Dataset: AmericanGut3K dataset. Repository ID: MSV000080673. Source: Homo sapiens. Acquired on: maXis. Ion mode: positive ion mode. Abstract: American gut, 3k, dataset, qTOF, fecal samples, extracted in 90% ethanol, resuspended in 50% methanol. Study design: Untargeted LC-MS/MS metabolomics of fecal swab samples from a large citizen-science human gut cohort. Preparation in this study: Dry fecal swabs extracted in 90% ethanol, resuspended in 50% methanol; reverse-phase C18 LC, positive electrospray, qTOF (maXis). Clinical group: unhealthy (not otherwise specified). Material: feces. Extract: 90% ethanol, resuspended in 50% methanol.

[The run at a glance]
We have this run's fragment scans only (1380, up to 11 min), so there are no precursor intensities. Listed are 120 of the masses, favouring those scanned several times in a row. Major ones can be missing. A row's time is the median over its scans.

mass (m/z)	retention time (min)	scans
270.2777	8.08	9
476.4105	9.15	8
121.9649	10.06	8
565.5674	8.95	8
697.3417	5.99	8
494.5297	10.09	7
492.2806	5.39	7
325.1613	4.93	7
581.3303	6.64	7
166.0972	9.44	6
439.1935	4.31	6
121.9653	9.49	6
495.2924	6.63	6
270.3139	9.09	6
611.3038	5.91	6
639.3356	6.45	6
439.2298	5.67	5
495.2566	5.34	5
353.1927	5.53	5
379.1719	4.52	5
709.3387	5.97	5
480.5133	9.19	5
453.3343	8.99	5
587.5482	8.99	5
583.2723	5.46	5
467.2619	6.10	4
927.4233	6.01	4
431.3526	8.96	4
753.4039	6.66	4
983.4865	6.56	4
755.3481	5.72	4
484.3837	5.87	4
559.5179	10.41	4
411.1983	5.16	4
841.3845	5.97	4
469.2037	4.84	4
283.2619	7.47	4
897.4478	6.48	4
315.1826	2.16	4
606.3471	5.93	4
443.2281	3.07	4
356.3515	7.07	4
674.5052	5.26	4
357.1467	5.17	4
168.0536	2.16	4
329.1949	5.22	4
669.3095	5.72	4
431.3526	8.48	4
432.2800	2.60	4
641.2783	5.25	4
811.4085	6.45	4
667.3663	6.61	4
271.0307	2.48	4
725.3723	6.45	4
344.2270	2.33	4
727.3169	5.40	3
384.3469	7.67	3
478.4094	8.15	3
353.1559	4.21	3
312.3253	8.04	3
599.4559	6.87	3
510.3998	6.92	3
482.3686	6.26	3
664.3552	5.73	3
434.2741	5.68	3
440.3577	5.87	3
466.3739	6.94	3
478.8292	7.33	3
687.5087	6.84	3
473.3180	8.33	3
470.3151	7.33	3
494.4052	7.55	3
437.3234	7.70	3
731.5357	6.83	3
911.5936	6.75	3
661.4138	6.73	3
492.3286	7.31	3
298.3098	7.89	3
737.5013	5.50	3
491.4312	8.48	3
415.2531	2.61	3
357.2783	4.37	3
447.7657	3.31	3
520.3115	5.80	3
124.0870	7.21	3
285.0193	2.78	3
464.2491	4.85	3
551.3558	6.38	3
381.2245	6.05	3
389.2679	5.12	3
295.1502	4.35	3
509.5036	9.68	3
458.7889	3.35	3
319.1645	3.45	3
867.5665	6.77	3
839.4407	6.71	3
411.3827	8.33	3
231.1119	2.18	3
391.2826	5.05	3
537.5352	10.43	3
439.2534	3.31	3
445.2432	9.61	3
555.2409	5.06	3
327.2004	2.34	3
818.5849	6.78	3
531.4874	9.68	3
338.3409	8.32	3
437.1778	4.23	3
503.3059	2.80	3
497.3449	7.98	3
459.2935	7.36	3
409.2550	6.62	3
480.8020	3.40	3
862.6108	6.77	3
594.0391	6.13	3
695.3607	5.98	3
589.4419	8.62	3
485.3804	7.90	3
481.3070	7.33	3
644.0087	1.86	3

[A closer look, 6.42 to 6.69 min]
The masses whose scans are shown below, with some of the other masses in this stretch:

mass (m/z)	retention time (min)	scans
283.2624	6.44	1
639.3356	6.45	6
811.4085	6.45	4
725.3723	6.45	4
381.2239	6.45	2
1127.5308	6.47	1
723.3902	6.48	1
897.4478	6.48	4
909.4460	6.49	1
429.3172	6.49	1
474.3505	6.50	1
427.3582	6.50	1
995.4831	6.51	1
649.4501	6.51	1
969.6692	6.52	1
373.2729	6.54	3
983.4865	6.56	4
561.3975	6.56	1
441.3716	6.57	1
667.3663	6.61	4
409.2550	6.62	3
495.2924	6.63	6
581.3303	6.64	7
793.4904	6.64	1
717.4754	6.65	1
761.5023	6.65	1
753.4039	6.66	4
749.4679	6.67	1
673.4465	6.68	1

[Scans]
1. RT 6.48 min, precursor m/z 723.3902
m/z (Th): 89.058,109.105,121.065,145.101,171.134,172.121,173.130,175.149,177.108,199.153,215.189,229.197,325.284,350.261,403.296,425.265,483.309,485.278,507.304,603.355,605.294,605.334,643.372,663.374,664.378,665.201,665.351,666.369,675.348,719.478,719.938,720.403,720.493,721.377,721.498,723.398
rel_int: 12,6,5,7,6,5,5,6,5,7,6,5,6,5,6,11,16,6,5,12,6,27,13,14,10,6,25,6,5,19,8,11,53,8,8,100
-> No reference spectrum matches. No formula scored well. By mass alone: 145.101 C11H13+, 121.065 C8H9O+.

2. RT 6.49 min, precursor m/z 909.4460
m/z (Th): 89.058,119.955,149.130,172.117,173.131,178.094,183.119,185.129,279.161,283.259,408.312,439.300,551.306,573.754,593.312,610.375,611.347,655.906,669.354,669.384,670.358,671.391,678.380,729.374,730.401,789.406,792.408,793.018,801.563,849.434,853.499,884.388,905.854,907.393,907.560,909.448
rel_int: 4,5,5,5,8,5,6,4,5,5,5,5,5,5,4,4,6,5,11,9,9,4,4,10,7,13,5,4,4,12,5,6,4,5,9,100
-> Best ion formula, uncertain: C44H70NaO18+. This scan alone may not settle the call.

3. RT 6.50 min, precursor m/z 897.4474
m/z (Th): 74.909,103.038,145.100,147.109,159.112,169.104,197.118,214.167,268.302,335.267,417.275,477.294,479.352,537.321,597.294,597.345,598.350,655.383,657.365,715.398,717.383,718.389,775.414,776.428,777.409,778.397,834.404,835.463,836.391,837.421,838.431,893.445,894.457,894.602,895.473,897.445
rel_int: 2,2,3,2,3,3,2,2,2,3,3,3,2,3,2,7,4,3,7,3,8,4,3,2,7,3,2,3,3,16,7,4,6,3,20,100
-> Best ion formula, uncertain: C43H70NaO18+. This scan alone may not settle the call.
Peaks:
  m/z 897.445 precursor
  m/z 837.421 C41H66NaO16+ (C2H4O2 lost)
  m/z 775.414 C38H63O16+ (C5H7NaO2 lost)
  m/z 717.383 C37H58NaO12+ (C6H12O6 lost)
  m/z 715.398 C38H60NaO11+ (C5H10O7 lost)
  m/z 597.294 C23H49O17+
  m/z 537.321 C24H50NaO11+
  m/z 477.294 C29H42NaO4+
  m/z 145.100 C11H13+
  m/z 103.038 C4H7O3+

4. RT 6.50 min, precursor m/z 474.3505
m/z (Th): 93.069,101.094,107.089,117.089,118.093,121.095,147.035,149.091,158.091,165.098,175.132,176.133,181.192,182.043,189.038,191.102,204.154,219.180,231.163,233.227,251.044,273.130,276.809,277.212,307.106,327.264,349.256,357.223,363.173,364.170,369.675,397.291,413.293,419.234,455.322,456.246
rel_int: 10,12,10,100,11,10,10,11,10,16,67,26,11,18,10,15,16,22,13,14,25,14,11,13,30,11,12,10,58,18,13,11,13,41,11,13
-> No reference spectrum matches. No formula scored well. By mass alone: 158.091 C6H12N3O2+, 149.091 C5H13N2O3+, 93.069 C7H9+.

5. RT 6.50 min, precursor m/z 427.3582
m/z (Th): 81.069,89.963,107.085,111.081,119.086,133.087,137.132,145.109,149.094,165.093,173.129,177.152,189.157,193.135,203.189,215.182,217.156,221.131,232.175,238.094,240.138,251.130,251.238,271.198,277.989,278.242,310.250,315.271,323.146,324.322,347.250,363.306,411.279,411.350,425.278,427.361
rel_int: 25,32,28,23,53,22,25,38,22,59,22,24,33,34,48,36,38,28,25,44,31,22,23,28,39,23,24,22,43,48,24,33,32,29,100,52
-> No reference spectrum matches. No formula scored well. By mass alone: 137.132 C10H17+, 119.086 C9H11+, 107.085 C8H11+.

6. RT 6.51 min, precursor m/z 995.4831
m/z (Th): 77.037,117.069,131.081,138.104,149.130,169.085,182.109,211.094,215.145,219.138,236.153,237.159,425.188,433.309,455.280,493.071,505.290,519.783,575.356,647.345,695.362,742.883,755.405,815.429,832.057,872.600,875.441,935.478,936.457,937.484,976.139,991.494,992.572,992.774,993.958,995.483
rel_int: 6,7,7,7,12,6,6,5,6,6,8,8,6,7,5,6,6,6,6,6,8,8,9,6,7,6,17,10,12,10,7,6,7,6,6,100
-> Best ion formula, uncertain: C48H76NaO20+.
Peaks:
  m/z 995.483 precursor
  m/z 455.280 C28H39O5+
  m/z 219.138 C14H19O2+
  m/z 211.094 C9H16NaO4+
  m/z 182.109 C14H14+•
  m/z 169.085 C9H13O3+
  m/z 117.069 C9H9+
  m/z 77.037 C6H5+

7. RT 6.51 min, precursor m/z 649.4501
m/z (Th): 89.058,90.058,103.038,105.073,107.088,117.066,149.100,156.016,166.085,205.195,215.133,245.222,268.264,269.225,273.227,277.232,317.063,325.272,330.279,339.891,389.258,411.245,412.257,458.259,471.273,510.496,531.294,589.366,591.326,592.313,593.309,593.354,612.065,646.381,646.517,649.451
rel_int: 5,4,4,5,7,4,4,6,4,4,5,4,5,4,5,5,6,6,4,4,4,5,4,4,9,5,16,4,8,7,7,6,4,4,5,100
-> Best ion formula, uncertain: C32H66NaO11+. This scan alone may not settle the call.

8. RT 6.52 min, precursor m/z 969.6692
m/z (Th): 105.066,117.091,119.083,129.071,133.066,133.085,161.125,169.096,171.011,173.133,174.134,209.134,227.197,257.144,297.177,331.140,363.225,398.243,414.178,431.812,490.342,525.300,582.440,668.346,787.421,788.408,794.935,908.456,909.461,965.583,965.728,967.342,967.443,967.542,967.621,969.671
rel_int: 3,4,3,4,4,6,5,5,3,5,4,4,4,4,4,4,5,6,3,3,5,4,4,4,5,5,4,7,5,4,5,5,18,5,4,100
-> Ion formula C48H98NaO17+; adduct and structure open. This ion alone may not settle the call.

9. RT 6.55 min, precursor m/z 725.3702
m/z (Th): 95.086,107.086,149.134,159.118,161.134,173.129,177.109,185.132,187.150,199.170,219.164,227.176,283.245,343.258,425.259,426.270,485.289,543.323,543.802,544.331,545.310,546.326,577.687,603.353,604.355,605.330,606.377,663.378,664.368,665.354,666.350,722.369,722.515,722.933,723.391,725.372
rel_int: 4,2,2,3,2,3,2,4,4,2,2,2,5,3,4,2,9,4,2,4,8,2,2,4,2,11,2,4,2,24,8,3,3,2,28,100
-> Best ion formula, uncertain: C35H58NaO14+. This scan alone may not settle the call.
Peaks:
  m/z 725.372 precursor
  m/z 665.354 C35H53O12+
  m/z 545.310 C29H46NaO8+ (C6H12O6 lost)
  m/z 485.289 C27H42NaO6+
  m/z 343.258 C21H36NaO2+
  m/z 199.170 C12H23O2+
  m/z 185.132 C14H17+
  m/z 95.086 C7H11+

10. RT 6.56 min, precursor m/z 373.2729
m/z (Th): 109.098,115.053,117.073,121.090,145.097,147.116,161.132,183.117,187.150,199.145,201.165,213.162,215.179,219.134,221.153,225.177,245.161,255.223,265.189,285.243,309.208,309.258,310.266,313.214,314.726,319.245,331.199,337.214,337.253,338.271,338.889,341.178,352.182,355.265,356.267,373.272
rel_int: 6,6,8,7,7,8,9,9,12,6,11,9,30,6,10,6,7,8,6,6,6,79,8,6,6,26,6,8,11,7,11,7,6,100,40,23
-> Ion formula C24H37O3+; adduct and structure open.

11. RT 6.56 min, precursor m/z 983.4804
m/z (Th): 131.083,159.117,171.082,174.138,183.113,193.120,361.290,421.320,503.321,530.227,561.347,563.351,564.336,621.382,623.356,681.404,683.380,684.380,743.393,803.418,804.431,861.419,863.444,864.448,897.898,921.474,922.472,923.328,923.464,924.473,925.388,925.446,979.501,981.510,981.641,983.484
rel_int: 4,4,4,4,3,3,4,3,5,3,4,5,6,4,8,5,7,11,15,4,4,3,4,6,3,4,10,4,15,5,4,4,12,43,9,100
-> Best ion formula, uncertain: C47H76NaO20+.
Peaks:
  m/z 983.484 precursor
  m/z 921.474 C46H74NaO17+ (CH2O3 lost)
  m/z 863.444 C45H67O16+
  m/z 861.419 C43H66NaO16+ (C4H10O4 lost)
  m/z 803.418 C41H64NaO14+ (C6H12O6 lost)
  m/z 684.380 C37H57NaO10+•
  m/z 563.351 C30H52NaO8+
  m/z 561.347 C25H53O13+
  m/z 361.290 C27H37+
  m/z 193.120 C10H18NaO2+
  m/z 159.117 C12H15+

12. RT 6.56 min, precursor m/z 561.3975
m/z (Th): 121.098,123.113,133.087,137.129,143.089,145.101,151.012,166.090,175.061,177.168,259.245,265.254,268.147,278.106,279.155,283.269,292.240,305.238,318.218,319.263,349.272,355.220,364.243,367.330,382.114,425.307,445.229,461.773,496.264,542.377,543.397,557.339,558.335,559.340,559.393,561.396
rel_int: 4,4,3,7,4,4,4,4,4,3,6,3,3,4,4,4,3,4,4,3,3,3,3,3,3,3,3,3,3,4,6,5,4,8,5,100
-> Best ion formula, uncertain: C28H58NaO9+. This scan alone may not settle the call.

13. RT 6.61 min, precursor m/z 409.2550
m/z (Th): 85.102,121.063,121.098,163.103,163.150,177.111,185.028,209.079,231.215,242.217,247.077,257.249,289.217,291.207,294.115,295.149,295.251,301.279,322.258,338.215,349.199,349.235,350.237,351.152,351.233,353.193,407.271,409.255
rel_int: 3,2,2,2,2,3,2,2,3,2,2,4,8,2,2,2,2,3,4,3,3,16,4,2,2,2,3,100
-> Best ion formula, uncertain: C21H38NaO6+.

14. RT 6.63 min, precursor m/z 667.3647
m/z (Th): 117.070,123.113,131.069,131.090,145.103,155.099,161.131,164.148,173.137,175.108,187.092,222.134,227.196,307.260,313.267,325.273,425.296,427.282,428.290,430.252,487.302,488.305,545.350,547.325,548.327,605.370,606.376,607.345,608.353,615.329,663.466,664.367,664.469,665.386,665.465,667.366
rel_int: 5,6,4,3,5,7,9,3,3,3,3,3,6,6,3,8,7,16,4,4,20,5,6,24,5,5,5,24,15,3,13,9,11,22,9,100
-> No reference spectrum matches. No formula scored well. Neutral losses: C2H4O2 to 607.345, C6H12O6 to 487.302. By mass alone: 117.070 C9H9+.

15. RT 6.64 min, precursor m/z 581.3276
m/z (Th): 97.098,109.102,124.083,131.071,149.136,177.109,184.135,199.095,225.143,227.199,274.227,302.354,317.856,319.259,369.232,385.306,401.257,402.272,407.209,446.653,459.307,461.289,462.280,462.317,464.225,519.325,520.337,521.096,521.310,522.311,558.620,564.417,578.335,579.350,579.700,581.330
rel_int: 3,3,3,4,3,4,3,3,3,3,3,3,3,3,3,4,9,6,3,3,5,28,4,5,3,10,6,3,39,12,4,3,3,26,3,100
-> Best ion formula, uncertain: C31H49O10+. This scan alone may not settle the call.
Peaks:
  m/z 581.330 precursor
  m/z 521.310 C29H45O8+ (C2H4O2 lost)
  m/z 520.337 C30H48O7+•
  m/z 461.289 C27H41O6+ (C4H8O4 lost)
  m/z 459.307 C28H43O5+ (C3H6O5 lost)
  m/z 227.199 C14H27O2+
  m/z 199.095 C10H15O4+
  m/z 131.071 C6H11O3+
  m/z 109.102 C8H13+

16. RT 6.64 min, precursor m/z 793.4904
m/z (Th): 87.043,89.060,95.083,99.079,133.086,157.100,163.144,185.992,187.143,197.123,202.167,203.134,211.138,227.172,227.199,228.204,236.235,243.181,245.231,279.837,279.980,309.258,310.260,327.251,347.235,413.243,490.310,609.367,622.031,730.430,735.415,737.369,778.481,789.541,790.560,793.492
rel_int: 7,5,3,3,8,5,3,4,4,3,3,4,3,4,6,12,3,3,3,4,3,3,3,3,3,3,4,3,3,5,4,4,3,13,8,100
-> Ion formula C38H74NaO15+; adduct and structure open. This ion alone may not settle the call.

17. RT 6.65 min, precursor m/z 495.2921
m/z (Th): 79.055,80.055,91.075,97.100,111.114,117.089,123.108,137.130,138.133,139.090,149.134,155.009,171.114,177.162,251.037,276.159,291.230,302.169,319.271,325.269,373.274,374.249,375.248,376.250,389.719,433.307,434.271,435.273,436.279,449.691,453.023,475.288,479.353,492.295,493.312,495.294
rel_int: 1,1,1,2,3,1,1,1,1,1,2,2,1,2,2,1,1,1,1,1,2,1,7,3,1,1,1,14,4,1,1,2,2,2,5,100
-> Best ion formula, uncertain: C25H44NaO8+.

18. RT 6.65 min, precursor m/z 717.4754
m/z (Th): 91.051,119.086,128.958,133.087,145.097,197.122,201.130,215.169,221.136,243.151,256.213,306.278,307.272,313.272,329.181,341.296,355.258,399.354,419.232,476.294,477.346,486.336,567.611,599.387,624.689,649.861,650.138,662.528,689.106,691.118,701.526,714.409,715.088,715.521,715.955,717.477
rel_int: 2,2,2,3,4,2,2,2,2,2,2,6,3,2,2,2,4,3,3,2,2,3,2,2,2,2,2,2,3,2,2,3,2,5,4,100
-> Best ion formula, uncertain: C38H69O12+. This scan alone may not settle the call.

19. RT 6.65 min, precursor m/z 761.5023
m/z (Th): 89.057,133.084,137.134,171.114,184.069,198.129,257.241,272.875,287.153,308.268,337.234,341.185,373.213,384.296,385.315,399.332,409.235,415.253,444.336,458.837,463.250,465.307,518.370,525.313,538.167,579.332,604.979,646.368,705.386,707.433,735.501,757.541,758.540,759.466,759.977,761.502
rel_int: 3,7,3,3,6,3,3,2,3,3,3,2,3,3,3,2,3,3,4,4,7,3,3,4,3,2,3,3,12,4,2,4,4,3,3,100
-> Best ion formula, uncertain: C40H73O13+. This scan alone may not settle the call.

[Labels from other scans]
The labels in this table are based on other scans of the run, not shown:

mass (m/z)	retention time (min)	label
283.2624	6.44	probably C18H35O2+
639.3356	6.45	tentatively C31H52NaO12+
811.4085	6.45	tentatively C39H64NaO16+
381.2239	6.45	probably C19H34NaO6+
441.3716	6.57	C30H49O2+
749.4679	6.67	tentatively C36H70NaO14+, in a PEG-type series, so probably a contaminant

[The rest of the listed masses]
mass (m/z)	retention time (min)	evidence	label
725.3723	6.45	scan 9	tentatively C35H58NaO14+
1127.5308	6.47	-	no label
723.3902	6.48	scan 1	no label
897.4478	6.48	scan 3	tentatively C43H70NaO18+
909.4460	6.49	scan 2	tentatively C44H70NaO18+
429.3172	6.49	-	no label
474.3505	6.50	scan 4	no label
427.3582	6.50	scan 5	no label
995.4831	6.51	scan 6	tentatively C48H76NaO20+
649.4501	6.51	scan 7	tentatively C32H66NaO11+
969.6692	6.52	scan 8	probably C48H98NaO17+
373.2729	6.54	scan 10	probably C24H37O3+
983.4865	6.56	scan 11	tentatively C47H76NaO20+
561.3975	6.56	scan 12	tentatively C28H58NaO9+
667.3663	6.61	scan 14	no label
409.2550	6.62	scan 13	tentatively C21H38NaO6+
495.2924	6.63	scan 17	tentatively C25H44NaO8+
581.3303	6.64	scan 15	tentatively C31H49O10+
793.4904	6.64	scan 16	probably C38H74NaO15+, in a PEG-type series, so probably a contaminant
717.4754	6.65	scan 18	tentatively C38H69O12+
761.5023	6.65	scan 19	tentatively C40H73O13+
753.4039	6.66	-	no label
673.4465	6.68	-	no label